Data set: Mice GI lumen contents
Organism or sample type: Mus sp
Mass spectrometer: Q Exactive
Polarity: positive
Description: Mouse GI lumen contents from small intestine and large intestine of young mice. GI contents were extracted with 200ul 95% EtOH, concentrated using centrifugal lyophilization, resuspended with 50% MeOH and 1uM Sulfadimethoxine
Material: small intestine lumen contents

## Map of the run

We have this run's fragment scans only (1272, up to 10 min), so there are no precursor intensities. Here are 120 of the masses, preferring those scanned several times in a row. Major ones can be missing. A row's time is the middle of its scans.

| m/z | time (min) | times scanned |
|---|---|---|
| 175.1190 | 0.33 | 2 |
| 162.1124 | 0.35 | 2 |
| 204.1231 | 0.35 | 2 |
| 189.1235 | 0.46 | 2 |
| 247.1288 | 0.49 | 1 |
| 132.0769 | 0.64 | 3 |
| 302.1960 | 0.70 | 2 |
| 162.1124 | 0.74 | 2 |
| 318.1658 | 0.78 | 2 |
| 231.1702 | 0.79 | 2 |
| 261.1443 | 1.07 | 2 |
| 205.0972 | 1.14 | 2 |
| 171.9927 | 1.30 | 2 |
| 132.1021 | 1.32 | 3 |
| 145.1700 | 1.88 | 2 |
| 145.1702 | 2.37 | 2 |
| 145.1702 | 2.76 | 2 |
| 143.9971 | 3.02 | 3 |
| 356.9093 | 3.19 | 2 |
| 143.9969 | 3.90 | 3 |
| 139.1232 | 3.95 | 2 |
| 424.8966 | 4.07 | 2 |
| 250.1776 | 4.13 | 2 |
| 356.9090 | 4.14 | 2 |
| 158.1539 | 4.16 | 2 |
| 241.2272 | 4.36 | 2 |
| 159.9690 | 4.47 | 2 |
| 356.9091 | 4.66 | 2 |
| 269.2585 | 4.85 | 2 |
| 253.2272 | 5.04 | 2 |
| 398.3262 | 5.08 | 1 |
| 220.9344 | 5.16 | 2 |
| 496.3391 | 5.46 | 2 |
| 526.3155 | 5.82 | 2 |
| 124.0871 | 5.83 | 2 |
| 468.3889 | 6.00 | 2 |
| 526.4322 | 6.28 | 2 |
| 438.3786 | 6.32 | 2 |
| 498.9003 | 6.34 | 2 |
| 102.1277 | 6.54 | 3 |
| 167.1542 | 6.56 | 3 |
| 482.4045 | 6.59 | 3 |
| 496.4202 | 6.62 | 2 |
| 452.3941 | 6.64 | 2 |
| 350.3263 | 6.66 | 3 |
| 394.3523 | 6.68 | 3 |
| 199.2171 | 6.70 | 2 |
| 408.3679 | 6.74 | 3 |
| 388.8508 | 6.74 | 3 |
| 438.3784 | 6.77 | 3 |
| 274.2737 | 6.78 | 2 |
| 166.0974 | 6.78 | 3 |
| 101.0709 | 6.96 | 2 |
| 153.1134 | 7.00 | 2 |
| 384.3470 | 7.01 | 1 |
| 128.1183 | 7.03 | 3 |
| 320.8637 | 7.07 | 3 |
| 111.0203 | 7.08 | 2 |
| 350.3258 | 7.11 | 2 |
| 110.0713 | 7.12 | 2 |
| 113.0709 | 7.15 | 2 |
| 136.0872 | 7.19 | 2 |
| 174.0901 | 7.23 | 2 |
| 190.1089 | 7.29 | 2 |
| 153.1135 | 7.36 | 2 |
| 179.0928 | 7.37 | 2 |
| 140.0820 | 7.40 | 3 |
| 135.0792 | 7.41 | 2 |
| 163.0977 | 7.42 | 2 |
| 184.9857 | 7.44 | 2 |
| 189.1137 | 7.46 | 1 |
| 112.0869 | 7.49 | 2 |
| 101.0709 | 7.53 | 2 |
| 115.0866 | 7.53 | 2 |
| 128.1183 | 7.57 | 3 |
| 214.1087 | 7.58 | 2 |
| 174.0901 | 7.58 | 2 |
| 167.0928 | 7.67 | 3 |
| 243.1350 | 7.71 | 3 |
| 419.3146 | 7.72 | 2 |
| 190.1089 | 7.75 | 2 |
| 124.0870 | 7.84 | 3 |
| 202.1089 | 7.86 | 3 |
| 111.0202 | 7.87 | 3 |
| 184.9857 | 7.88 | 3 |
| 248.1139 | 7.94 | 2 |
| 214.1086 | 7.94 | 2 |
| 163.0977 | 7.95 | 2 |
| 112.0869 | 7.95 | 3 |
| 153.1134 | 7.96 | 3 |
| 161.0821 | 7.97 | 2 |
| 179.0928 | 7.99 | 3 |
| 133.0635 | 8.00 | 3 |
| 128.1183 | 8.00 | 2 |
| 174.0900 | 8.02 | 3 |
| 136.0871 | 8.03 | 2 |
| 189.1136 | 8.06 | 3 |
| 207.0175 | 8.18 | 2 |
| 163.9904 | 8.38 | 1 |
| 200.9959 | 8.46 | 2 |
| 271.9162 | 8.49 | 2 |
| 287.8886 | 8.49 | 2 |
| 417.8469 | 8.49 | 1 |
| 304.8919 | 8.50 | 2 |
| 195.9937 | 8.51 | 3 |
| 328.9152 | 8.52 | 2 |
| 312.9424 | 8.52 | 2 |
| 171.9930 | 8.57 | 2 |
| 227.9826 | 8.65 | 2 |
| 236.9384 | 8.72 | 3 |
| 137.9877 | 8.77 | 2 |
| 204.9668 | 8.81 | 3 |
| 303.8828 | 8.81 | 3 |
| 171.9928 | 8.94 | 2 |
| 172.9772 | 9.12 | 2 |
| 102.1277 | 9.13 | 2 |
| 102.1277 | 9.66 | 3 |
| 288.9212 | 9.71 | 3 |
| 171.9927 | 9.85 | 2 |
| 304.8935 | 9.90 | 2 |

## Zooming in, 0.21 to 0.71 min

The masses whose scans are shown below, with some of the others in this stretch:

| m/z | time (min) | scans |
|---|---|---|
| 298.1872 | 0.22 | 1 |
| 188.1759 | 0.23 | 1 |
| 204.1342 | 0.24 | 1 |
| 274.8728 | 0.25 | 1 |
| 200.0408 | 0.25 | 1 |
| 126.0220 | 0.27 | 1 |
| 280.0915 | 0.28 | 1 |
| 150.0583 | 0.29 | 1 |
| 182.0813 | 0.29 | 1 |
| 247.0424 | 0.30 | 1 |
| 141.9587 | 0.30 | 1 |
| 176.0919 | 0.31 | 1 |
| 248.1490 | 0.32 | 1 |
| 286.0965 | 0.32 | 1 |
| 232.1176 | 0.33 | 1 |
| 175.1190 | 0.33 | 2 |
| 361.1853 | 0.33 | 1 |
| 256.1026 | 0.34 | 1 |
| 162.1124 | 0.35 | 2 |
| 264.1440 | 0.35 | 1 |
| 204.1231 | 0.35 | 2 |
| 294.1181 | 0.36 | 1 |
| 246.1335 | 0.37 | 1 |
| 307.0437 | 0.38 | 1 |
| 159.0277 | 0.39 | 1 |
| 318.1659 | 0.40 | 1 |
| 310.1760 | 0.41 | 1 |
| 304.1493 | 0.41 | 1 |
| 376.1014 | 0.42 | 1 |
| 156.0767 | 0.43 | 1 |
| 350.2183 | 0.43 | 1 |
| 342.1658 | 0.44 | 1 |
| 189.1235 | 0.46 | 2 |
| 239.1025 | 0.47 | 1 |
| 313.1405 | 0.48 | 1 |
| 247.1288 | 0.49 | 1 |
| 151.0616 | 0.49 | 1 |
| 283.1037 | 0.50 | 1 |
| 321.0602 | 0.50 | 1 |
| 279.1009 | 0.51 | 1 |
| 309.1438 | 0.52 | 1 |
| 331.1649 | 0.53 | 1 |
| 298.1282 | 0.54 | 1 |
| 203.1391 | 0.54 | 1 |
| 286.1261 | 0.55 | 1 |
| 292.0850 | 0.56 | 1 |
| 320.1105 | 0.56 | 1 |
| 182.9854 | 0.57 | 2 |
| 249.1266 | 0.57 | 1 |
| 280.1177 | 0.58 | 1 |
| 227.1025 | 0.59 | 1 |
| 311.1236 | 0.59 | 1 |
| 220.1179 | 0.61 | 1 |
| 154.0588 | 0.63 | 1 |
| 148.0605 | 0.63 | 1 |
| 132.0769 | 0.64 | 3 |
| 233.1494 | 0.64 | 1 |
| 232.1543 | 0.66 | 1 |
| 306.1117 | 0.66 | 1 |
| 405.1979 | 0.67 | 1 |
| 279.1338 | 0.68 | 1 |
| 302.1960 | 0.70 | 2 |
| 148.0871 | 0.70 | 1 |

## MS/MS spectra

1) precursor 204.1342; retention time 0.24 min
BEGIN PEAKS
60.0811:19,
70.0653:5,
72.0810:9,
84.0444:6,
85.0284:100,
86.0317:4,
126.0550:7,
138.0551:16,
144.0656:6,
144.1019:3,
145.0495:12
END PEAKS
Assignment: Ion formula probably C8H18N3O3+. (p = 0.58).
Assigned peaks:
  60.0811 C3H10N+
  70.0653 C4H8N+
  72.0810 C4H10N+
  84.0444 C4H6NO+
  85.0284 C4H5O2+
  126.0550 C6H8NO2+
  144.0656 C6H10NO3+ (C2H8N2 lost)

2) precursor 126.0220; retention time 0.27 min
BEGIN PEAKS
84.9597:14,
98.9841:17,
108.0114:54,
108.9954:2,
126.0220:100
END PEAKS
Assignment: Best structure, with high confidence: Taurine, NCCS(=O)(=O)O (C2H7NO3S, [M+H]+). (p = 0.96). Class: Organic sulfonic acids and derivatives.
Assigned peaks:
  108.0114 C2H6NO2S+ (H2O lost)
  108.9954 C2H5O3S+ (NH3 lost)
  126.0220 precursor
Structure candidates for C2H7NO3S [M+H]+, most likely first:
  Taurine, NCCS(=O)(=O)O, p=0.96
  not listed, p=0.04

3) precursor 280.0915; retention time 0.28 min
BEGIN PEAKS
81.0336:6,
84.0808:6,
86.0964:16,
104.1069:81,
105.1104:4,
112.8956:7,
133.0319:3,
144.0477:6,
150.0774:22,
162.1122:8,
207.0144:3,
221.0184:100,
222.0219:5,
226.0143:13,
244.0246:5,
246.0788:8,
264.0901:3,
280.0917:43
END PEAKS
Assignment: Best structure, with high confidence: Glycero-3-phosphocholine, C[N+](C)(C)CCOP(=O)([O-])OCC(O)CO (C8H20NO6P, [M+Na]+). (p = 0.92). Class: Glycerophospholipids.
Assigned peaks:
  81.0336 C5H5O+
  84.0808 C5H10N+
  86.0964 C5H12N+
  104.1069 C5H14NO+ choline
  162.1122 C7H16NO3+
  221.0184 C5H11NaO6P+ (C3H9N lost)
  280.0917 precursor
Structure candidates for C8H20NO6P [M+Na]+, most likely first:
  Glycero-3-phosphocholine, C[N+](C)(C)CCOP(=O)([O-])OCC(O)CO, p=0.92
  not listed, p=0.08

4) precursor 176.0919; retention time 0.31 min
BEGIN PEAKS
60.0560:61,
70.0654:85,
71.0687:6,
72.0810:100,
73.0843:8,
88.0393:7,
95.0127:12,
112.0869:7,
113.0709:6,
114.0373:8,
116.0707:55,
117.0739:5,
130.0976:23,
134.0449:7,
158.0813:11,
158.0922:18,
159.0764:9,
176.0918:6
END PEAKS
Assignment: Likely formula C7H13NO4 ([M+H]+, ion C7H14NO4+). (p = 0.96). Class: Carboxylic acids and derivatives.
Assigned peaks:
  70.0654 C4H8N+
  72.0810 C4H10N+
  88.0393 C3H6NO2+ (C4H8O2 lost)
  95.0127 C5H3O2+
  116.0707 C5H10NO2+ (C2H4O2 lost)
  134.0449 C4H8NO4+ (C3H6 lost)
  158.0813 C7H12NO3+ (H2O lost)
  176.0918 precursor

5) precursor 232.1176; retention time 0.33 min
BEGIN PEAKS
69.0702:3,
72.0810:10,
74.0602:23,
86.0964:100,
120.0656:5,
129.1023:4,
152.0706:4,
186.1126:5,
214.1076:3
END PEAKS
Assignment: Likely formula C10H17NO5 ([M+H]+, ion C10H18NO5+). (p = 0.86).
Assigned peaks:
  72.0810 C4H10N+
  74.0602 C3H8NO+
  86.0964 C5H12N+
  120.0656 C4H10NO3+
  186.1126 C9H16NO3+ (CH2O2 lost)

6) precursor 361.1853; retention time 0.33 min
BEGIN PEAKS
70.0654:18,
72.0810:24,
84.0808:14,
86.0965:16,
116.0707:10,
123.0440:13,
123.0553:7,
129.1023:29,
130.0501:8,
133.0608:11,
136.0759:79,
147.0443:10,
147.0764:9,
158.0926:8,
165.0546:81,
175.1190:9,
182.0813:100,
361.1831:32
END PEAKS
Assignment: Fragments with one fitting formula: 158.0926 C6H12N3O2+, 147.0764 C5H11N2O3+, 136.0759 C8H10NO+, 130.0501 C5H8NO3+, 129.1023 C6H13N2O+, 123.0553 C6H7N2O+, 123.0440 C7H7O2+, 116.0707 C5H10NO2+, 86.0965 C5H12N+, 84.0808 C5H10N+, 72.0810 C4H10N+, 70.0654 C4H8N+. Possible markers: 136.0759 (tyrosine immonium), 86.0965 (leucine or isoleucine immonium), 70.0654 (proline immonium).

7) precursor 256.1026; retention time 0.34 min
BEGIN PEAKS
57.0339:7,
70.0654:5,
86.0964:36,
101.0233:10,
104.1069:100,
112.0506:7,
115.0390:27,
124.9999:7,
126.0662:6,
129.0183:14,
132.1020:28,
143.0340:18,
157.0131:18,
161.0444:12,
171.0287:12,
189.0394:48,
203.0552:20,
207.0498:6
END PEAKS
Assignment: The ion is C8H18NO8+. (p = 0.99).
Assigned peaks:
  57.0339 C3H5O+
  101.0233 C4H5O3+
  115.0390 C5H7O3+
  129.0183 C5H5O4+
  143.0340 C6H7O4+
  157.0131 C6H5O5+
  161.0444 C6H9O5+
  171.0287 C7H7O5+
  189.0394 C7H9O6+
  203.0552 C8H11O6+ (2 H2O + NH3 lost)
  207.0498 C7H11O7+

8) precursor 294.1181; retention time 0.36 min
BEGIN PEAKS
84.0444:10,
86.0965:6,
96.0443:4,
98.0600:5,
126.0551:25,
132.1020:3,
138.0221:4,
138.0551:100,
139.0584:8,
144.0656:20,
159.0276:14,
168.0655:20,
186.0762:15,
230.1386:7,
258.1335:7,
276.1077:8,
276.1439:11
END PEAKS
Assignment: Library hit: N-Acetylmuramic Acid; C11H19NO8; [M+H]+; CC(=O)NC1C(O)OC(CO)C(O)C1OC(C)C(=O)O.
Assigned peaks:
  84.0444 C4H6NO+
  96.0443 C5H6NO+
  98.0600 C5H8NO+
  126.0551 C6H8NO2+
  138.0551 C7H8NO2+
  144.0656 C6H10NO3+
  168.0655 C8H10NO3+
  186.0762 C8H12NO4+
  276.1077 C11H18NO7+ (H2O lost)

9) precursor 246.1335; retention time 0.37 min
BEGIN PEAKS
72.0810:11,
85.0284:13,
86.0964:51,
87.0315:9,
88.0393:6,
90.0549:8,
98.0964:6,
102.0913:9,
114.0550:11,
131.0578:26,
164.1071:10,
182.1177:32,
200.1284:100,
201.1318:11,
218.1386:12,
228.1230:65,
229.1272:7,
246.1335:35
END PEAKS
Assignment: The ion is C11H20NO5+. (p = 1.00).
Assigned peaks:
  72.0810 C4H10N+
  85.0284 C4H5O2+
  86.0964 C5H12N+
  88.0393 C3H6NO2+
  90.0549 C3H8NO2+
  98.0964 C6H12N+
  102.0913 C5H12NO+
  114.0550 C5H8NO2+
  164.1071 C10H14NO+
  182.1177 C10H16NO2+ (CH2O2 + H2O lost)
  200.1284 C10H18NO3+ (CH2O2 lost)
  218.1386 C10H20NO4+ (CO lost)
  228.1230 C11H18NO4+ (H2O lost)
  246.1335 precursor

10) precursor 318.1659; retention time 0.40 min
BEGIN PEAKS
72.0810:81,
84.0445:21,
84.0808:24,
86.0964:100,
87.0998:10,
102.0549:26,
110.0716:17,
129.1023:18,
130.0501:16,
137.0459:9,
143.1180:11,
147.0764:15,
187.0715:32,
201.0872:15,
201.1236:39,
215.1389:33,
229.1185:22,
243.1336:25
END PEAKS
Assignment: Likely formula C13H23N3O6 ([M+H]+, ion C13H24N3O6+). (p = 0.96).
Assigned peaks:
  72.0810 C4H10N+
  84.0445 C4H6NO+
  84.0808 C5H10N+
  86.0964 C5H12N+
  102.0549 C4H8NO2+
  110.0716 C5H8N3+
  129.1023 C6H13N2O+
  130.0501 C5H8NO3+
  143.1180 C7H15N2O+
  147.0764 C5H11N2O3+
  187.0715 C7H11N2O4+
  201.0872 C8H13N2O4+
  201.1236 C9H17N2O3+
  215.1389 C10H19N2O3+
  229.1185 C10H17N2O4+ (C3H7NO2 lost)
  243.1336 C11H19N2O4+ (C2H5NO2 lost)

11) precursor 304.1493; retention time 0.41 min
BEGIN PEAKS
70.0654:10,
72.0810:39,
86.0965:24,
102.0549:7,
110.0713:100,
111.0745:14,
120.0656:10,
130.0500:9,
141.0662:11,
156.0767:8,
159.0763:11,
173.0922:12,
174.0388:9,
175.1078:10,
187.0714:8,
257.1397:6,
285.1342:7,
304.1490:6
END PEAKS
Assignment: Likely formula C12H21N3O6 ([M+H]+, ion C12H22N3O6+). (p = 0.93).
Assigned peaks:
  70.0654 C4H8N+
  72.0810 C4H10N+
  86.0965 C5H12N+
  102.0549 C4H8NO2+
  110.0713 C5H8N3+
  120.0656 C4H10NO3+
  130.0500 C5H8NO3+
  141.0662 C6H9N2O2+
  156.0767 C6H10N3O2+
  159.0763 C6H11N2O3+
  173.0922 C7H13N2O3+
  174.0388 C6H8NO5+
  175.1078 C7H15N2O3+
  187.0714 C7H11N2O4+
  304.1490 precursor

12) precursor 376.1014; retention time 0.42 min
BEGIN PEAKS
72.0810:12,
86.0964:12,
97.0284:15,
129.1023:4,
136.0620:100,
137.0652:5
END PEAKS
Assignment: Likely formula C12H18N5O7P ([M+H]+, ion C12H19N5O7P+). (p = 0.98).
Assigned peaks:
  72.0810 C4H10N+
  86.0964 C5H12N+
  97.0284 C5H5O2+
  129.1023 C6H13N2O+
  136.0620 C5H6N5+
Structure candidates for C12H18N5O7P [M+H]+, most likely first:
  CCOP(=O)(O)OC1C(O)C(CO)OC1n1cnc2c(N)ncnc21 (in silico), p=0.14
  CCOP(=O)(O)OC1C(CO)OC(n2cnc3c(N)ncnc32)C1O (in silico), p=0.07
  not listed, p=0.79

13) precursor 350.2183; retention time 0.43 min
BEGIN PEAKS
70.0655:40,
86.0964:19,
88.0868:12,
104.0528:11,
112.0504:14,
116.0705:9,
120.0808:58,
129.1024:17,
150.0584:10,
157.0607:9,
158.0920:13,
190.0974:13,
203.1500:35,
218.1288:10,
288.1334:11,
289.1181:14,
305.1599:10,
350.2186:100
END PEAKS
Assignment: Likely formula C17H27N5O3 ([M+H]+, ion C17H28N5O3+). (p = 0.96).
Assigned peaks:
  70.0655 C4H8N+
  86.0964 C5H12N+
  88.0868 C3H10N3+
  112.0504 C4H6N3O+
  116.0705 C5H10NO2+
  120.0808 C8H10N+
  129.1024 C6H13N2O+
  157.0607 C6H9N2O3+
  158.0920 C6H12N3O2+
  190.0974 C10H12N3O+
  203.1500 C8H19N4O2+
  218.1288 C12H16N3O+
  305.1599 C15H21N4O3+ (C2H7N lost)
  350.2186 precursor
Structure candidates for C17H27N5O3 [M+H]+, most likely first:
  CN(C)C(=N)NCCCC(NC(=O)C(N)Cc1ccccc1)C(=O)O (in silico), p=0.19
  CN(C)C(=N)NCCCC(N)C(=O)NC(Cc1ccccc1)C(=O)O (in silico), p=0.04
  not listed, p=0.77

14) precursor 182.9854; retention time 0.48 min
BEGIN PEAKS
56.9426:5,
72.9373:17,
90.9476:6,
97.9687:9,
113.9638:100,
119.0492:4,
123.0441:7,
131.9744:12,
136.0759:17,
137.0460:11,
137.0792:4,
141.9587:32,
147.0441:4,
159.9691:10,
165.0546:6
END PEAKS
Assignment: Reads as inorganic or metal-containing ion. (p = 0.80)

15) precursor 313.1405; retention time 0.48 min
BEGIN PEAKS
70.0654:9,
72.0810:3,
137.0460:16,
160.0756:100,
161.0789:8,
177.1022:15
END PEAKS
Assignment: Fragments with one fitting formula: 137.0460 C5H5N4O+, 70.0654 C4H8N+. Candidate ion formulas, none certain: C15H17N6O2+, score 0.31.

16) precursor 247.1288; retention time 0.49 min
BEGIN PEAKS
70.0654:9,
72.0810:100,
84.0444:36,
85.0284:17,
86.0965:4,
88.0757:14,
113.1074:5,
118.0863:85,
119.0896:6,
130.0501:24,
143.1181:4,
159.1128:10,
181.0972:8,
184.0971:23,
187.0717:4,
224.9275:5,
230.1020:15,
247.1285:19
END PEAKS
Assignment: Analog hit: gamma-Glutamylleucine | CC(C)CC(NC(=O)CCC(N)C(=O)O)C(=O)O | [M+H]+ | delta -14.0157 | -CH2. 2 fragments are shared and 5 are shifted. Ion C10H19N2O5+, neutral C10H18N2O5. The scaffold is a hypothesis.
Assigned peaks:
  72.0810 C4H10N+
  84.0444 C4H6NO+
  86.0965 C5H12N+
  118.0863 C5H12NO2+
  130.0501 C5H8NO3+
  184.0971 C9H14NO3+ (CH5NO2 lost)
  230.1020 C10H16NO5+ (NH3 lost)
  247.1285 precursor

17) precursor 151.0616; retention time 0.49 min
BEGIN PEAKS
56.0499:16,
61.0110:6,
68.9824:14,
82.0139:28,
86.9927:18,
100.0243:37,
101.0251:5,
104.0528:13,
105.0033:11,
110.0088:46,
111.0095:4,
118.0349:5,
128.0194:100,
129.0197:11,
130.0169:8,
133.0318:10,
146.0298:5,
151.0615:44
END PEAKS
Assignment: The ion is C5H12NO2S+. The selected precursor is its M+1 isotope peak.

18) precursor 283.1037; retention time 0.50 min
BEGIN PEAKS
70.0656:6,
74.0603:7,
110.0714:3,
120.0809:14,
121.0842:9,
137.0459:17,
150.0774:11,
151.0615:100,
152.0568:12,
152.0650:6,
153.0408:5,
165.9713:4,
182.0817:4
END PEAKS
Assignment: Likely formula C11H14N4O5 ([M+H]+, ion C11H15N4O5+). (p = 0.85).
Assigned peaks:
  70.0656 C4H8N+
  74.0603 C3H8NO+
  120.0809 C8H10N+
  137.0459 C5H5N4O+
  151.0615 C6H7N4O+
  153.0408 C5H5N4O2+
  182.0817 C9H12NO3+
Structure candidates for C11H14N4O5 [M+H]+, most likely first:
  6-O-methylinosine, COc1ncnc2c1ncn2C1OC(CO)C(O)C1O, p=0.07
  1-Methylinosine, Cn1cnc2c(ncn2C2OC(CO)C(O)C2O)c1=O, p=0.06
  not listed, p=0.87

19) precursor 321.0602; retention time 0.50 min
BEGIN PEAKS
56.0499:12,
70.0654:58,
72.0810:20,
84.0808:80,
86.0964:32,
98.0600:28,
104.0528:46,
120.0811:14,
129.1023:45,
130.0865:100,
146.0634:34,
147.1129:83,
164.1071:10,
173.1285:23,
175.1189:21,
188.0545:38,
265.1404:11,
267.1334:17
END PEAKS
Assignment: Comes out with scan 18, and together they fit one molecule, C11H14N4O5, as [M+H]+ there and [M+K]+ here. Going by this scan only: Fragments with one fitting formula: 130.0865 C6H12NO2+, 129.1023 C6H13N2O+, 120.0811 C8H10N+, 98.0600 C5H8NO+, 86.0964 C5H12N+, 84.0808 C5H10N+, 72.0810 C4H10N+, 70.0654 C4H8N+, 56.0499 C3H6N+. Possible markers: 86.0964 (leucine or isoleucine immonium), 84.0808 (lysine or pipecolate immonium), 70.0654 (proline immonium).

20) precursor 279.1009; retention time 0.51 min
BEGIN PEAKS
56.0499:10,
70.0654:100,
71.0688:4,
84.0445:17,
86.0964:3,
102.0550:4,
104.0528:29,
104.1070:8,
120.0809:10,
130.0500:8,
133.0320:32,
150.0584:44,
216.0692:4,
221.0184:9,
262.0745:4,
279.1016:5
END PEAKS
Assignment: Best structure, with high confidence: gamma-Glutamylmethionine, CSCCC(NC(=O)CCC(N)C(=O)O)C(=O)O (C10H18N2O5S, [M+H]+). (p = 0.94). Class: Carboxylic acids and derivatives.
Assigned peaks:
  56.0499 C3H6N+
  70.0654 C4H8N+
  84.0445 C4H6NO+
  104.0528 C4H10NS+
  104.1070 C5H14NO+
  120.0809 C8H10N+
  130.0500 C5H8NO3+
  133.0320 C5H9O2S+
  150.0584 C5H12NO2S+
  279.1016 precursor
Structure candidates for C10H18N2O5S [M+H]+, most likely first:
  gamma-Glutamylmethionine, CSCCC(NC(=O)CCC(N)C(=O)O)C(=O)O, p=0.94
  not listed, p=0.06

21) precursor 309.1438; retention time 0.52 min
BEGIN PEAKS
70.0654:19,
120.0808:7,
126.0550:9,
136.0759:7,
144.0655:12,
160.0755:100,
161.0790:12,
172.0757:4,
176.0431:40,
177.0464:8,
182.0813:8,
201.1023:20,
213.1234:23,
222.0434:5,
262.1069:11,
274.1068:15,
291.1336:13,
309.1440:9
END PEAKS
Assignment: Likely formula C15H20N2O5 ([M+H]+, ion C15H21N2O5+). (p = 0.86).
Assigned peaks:
  70.0654 C4H8N+
  120.0808 C8H10N+
  126.0550 C6H8NO2+
  136.0759 C8H10NO+
  144.0655 C6H10NO3+
  160.0755 C10H10NO+
  172.0757 C11H10NO+
  182.0813 C9H12NO3+
  201.1023 C12H13N2O+
  213.1234 C10H17N2O3+ (C5H4O2 lost)
  262.1069 C14H16NO4+ (CH5NO lost)
  274.1068 C15H16NO4+ (H2O + NH3 lost)
  291.1336 C15H19N2O4+ (H2O lost)
  309.1440 precursor

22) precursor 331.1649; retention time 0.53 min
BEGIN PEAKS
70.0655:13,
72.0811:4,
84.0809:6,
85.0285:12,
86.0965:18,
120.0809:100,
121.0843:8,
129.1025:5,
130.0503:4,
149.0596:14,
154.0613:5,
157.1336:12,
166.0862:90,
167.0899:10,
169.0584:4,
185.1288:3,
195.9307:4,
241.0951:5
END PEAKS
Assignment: The ion is C18H23N2O4+. (p = 1.00).
Assigned peaks:
  70.0655 C4H8N+
  72.0811 C4H10N+
  84.0809 C5H10N+
  85.0285 C4H5O2+
  86.0965 C5H12N+
  120.0809 C8H10N+
  129.1025 C6H13N2O+
  149.0596 C9H9O2+
  157.1336 C8H17N2O+
  166.0862 C9H12NO2+

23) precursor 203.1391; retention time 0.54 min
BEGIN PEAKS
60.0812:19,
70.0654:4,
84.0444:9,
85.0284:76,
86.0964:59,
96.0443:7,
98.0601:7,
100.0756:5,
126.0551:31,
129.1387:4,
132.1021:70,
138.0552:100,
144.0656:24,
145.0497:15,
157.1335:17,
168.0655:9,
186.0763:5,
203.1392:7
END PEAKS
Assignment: [M+H]+ of C9H18N2O3; a weak lead is Ala-Leu, CC(C)CC(NC(=O)C(C)N)C(=O)O or something close to it. (p = 0.61). Class: Carboxylic acids and derivatives.
Assigned peaks:
  60.0812 C3H10N+
  70.0654 C4H8N+
  84.0444 C4H6NO+
  85.0284 C4H5O2+
  86.0964 C5H12N+
  96.0443 C5H6NO+
  98.0601 C5H8NO+
  100.0756 C5H10NO+
  126.0551 C6H8NO2+
  129.1387 C7H17N2+ (C2H2O3 lost)
  132.1021 C6H14NO2+ (C3H5NO lost)
  144.0656 C6H10NO3+ (C3H9N lost)
  157.1335 C8H17N2O+ (CH2O2 lost)
  203.1392 precursor

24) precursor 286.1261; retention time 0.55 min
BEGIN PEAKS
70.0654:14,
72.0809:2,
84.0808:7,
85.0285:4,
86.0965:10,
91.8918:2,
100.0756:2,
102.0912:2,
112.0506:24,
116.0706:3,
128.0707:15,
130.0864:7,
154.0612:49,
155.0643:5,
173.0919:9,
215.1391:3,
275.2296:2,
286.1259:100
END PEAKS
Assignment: The ion is C11H21NNaO6+. Another ion of the same compound would help confirm this.

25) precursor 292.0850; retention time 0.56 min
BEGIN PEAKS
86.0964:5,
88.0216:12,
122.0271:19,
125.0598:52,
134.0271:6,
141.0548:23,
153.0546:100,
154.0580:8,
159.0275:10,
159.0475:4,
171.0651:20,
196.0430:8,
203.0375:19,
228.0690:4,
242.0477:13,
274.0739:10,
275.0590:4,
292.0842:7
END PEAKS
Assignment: The ion is C11H18NO6S+. (p = 0.99).
Assigned peaks:
  86.0964 C5H12N+
  88.0216 C3H6NS+
  122.0271 C3H8NO2S+
  125.0598 C7H9O2+
  134.0271 C4H8NO2S+
  141.0548 C7H9O3+
  153.0546 C8H9O3+
  159.0475 C7H11O2S+
  171.0651 C8H11O4+
  196.0430 C9H10NO2S+
  203.0375 C8H11O4S+ (C3H7NO2 lost)
  228.0690 C10H14NO3S+ (CH2O2 + H2O lost)
  242.0477 C10H12NO4S+
  274.0739 C11H16NO5S+ (H2O lost)
  275.0590 C11H15O6S+ (NH3 lost)
  292.0842 precursor

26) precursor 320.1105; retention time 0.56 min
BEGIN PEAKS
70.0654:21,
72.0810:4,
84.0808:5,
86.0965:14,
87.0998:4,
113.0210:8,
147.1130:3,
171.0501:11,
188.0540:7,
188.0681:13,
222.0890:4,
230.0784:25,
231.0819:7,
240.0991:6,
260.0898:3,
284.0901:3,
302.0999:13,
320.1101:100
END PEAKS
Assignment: Ion formula probably C14H19NNaO6+. (p = 0.54).
Assigned peaks:
  70.0654 C4H8N+
  72.0810 C4H10N+
  84.0808 C5H10N+
  86.0965 C5H12N+
  113.0210 C3H6NaO3+
  188.0681 C9H11NNaO2+
  230.0784 C11H13NNaO3+ (C3H6O3 lost)
  240.0991 C13H15NNaO2+ (CH4O4 lost)
  260.0898 C12H15NNaO4+ (C2H4O2 lost)
  302.0999 C14H17NNaO5+ (H2O lost)
  320.1101 precursor

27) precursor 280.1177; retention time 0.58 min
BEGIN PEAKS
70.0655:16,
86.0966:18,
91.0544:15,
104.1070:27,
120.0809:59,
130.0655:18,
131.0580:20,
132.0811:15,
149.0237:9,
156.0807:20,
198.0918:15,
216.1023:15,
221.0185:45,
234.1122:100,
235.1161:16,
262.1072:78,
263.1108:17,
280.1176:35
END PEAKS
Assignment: The ion is C14H18NO5+. (p = 0.99).
Assigned peaks:
  70.0655 C4H8N+
  86.0966 C5H12N+
  91.0544 C7H7+
  120.0809 C8H10N+
  130.0655 C9H8N+
  132.0811 C9H10N+
  149.0237 C8H5O3+
  156.0807 C11H10N+
  198.0918 C13H12NO+
  216.1023 C13H14NO2+ (CH2O2 + H2O lost)
  234.1122 C13H16NO3+ (CH2O2 lost)
  262.1072 C14H16NO4+ (H2O lost)
  280.1176 precursor

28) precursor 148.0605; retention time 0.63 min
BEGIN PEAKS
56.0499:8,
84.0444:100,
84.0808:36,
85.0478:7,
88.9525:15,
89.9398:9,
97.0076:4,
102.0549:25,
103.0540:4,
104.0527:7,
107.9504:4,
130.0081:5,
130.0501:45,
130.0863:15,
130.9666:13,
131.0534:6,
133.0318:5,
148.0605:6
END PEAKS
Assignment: Best structure, with high confidence: glutamic acid, NC(CCC(=O)O)C(=O)O (C5H9NO4, [M+H]+). (p = 0.96).
Assigned peaks:
  56.0499 C3H6N+ (C2H4O4 lost)
  84.0444 C4H6NO+ (CH2O2 + H2O lost)
  102.0549 C4H8NO2+ (CH2O2 lost)
  130.0501 C5H8NO3+ (H2O lost)
  148.0605 precursor
Structure candidates for C5H9NO4 [M+H]+, most likely first:
  glutamic acid, NC(CCC(=O)O)C(=O)O, p=0.96
  not listed, p=0.04

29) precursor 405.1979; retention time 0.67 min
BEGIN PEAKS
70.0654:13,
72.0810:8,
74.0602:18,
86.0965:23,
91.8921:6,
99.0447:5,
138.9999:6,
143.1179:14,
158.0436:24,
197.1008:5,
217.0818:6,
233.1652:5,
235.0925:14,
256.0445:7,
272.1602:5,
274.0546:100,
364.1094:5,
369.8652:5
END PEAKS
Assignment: Ion formula probably C16H29N4O8+. (p = 0.77).
Assigned peaks:
  70.0654 C4H8N+
  72.0810 C4H10N+
  74.0602 C3H8NO+
  86.0965 C5H12N+
  99.0447 C5H7O2+
  143.1179 C7H15N2O+
  158.0436 C4H6N4O3+•
  217.0818 C8H13N2O5+
  233.1652 C14H21N2O+
  235.0925 C8H15N2O6+
  272.1602 C12H22N3O4+
  274.0546 C8H10N4O7+•

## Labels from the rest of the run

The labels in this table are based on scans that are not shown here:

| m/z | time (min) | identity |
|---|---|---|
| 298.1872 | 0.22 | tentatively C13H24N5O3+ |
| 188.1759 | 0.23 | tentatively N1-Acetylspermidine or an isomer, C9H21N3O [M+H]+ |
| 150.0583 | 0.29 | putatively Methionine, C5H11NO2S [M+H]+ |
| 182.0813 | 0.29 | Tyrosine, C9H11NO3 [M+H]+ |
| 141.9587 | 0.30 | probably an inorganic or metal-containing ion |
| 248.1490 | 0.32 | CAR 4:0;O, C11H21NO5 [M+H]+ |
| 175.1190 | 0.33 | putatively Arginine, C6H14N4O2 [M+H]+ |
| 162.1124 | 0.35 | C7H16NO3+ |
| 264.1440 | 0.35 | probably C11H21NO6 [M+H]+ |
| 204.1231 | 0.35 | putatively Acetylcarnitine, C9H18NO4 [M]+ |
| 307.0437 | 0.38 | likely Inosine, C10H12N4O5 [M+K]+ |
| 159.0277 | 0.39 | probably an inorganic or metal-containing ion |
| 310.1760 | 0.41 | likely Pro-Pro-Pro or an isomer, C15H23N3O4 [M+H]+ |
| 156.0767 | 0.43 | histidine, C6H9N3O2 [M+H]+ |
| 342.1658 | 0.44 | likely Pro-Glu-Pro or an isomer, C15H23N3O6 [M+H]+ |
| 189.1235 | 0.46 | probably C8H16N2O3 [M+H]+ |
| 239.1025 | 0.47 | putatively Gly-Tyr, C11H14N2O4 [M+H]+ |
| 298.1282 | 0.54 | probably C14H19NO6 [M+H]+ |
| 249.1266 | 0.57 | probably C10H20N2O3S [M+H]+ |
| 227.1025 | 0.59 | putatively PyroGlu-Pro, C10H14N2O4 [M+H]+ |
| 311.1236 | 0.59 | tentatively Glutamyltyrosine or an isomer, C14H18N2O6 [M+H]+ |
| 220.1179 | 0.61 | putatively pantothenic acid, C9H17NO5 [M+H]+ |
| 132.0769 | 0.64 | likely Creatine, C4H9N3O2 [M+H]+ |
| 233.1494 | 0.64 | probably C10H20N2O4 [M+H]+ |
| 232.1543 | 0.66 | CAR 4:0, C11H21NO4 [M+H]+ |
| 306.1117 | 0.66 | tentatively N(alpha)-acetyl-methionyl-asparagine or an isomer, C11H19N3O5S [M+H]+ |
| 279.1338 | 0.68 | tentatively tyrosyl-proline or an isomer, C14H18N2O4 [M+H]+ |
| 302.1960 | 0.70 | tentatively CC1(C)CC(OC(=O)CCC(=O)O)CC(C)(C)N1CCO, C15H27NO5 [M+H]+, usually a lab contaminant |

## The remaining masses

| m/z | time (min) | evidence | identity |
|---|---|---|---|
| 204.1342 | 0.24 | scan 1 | tentatively C8H18N3O3+ |
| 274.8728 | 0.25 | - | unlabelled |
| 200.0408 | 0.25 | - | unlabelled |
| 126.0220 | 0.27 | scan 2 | Taurine, C2H7NO3S [M+H]+ |
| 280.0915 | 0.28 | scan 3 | Glycero-3-phosphocholine, C8H20NO6P [M+Na]+ |
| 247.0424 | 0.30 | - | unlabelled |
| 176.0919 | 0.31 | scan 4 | probably C7H13NO4 [M+H]+ |
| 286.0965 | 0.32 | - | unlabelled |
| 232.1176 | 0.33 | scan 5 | probably C10H17NO5 [M+H]+ |
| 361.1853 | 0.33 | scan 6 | unlabelled |
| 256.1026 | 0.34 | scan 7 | C8H18NO8+ |
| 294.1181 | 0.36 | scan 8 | putatively N-Acetylmuramic Acid, C11H19NO8 [M+H]+ |
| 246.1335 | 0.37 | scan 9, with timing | probably [M+H-H2O]+ of the molecule that gives 264.1440 (C11H21NO6) |
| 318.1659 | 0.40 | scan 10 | probably C13H23N3O6 [M+H]+ |
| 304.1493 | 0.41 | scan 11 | probably C12H21N3O6 [M+H]+ |
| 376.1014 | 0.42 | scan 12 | probably C12H18N5O7P [M+H]+ |
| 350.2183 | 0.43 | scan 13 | probably C17H27N5O3 [M+H]+ |
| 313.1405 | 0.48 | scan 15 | unlabelled |
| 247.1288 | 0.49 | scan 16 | probably C10H18N2O5 [M+H]+ |
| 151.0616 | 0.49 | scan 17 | perhaps an isotope peak of C5H12NO2S+ |
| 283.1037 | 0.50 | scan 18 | probably C11H14N4O5 [M+H]+ |
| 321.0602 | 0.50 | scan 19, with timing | probably [M+K]+ of the molecule that gives 283.1037 (C11H14N4O5) |
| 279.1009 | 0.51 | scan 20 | gamma-Glutamylmethionine, C10H18N2O5S [M+H]+ |
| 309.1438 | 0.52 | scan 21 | probably C15H20N2O5 [M+H]+ |
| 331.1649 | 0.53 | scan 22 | C18H23N2O4+ |
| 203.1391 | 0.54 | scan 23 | tentatively Ala-Leu or an isomer, C9H18N2O3 [M+H]+ |
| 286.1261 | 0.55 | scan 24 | probably C11H21NNaO6+ |
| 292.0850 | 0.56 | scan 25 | C11H18NO6S+ |
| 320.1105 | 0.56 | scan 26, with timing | probably [M+Na]+ of the molecule that gives 298.1282 (C14H19NO6) |
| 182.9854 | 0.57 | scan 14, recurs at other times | probably an inorganic or metal-containing ion (perhaps background, or a peak's tail) |
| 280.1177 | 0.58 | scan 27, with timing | probably [M+H-H2O]+ of the molecule that gives 298.1282 (C14H19NO6) |
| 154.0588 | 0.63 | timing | probably [M+Na]+ of the molecule that gives 132.0769 (likely Creatine) |
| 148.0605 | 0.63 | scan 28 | glutamic acid, C5H9NO4 [M+H]+ |
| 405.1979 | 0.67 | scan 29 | tentatively C16H29N4O8+ |
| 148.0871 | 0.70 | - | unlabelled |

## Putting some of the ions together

- At 0.35 min, 2 masses probably come from one molecule, C11H21NO6: 264.1440 [M+H]+ and 246.1335 [M+H-H2O]+.
- At 0.50 min, 2 masses probably come from one molecule, C11H14N4O5: 283.1037 [M+H]+ and 321.0602 [M+K]+.
- At 0.54 min, 3 masses probably come from one molecule, C14H19NO6: 298.1282 [M+H]+, 320.1105 [M+Na]+ and 280.1177 [M+H-H2O]+.
- At 0.64 min, 2 masses probably come from one molecule, likely Creatine (C4H9N3O2): 132.0769 [M+H]+ and 154.0588 [M+Na]+.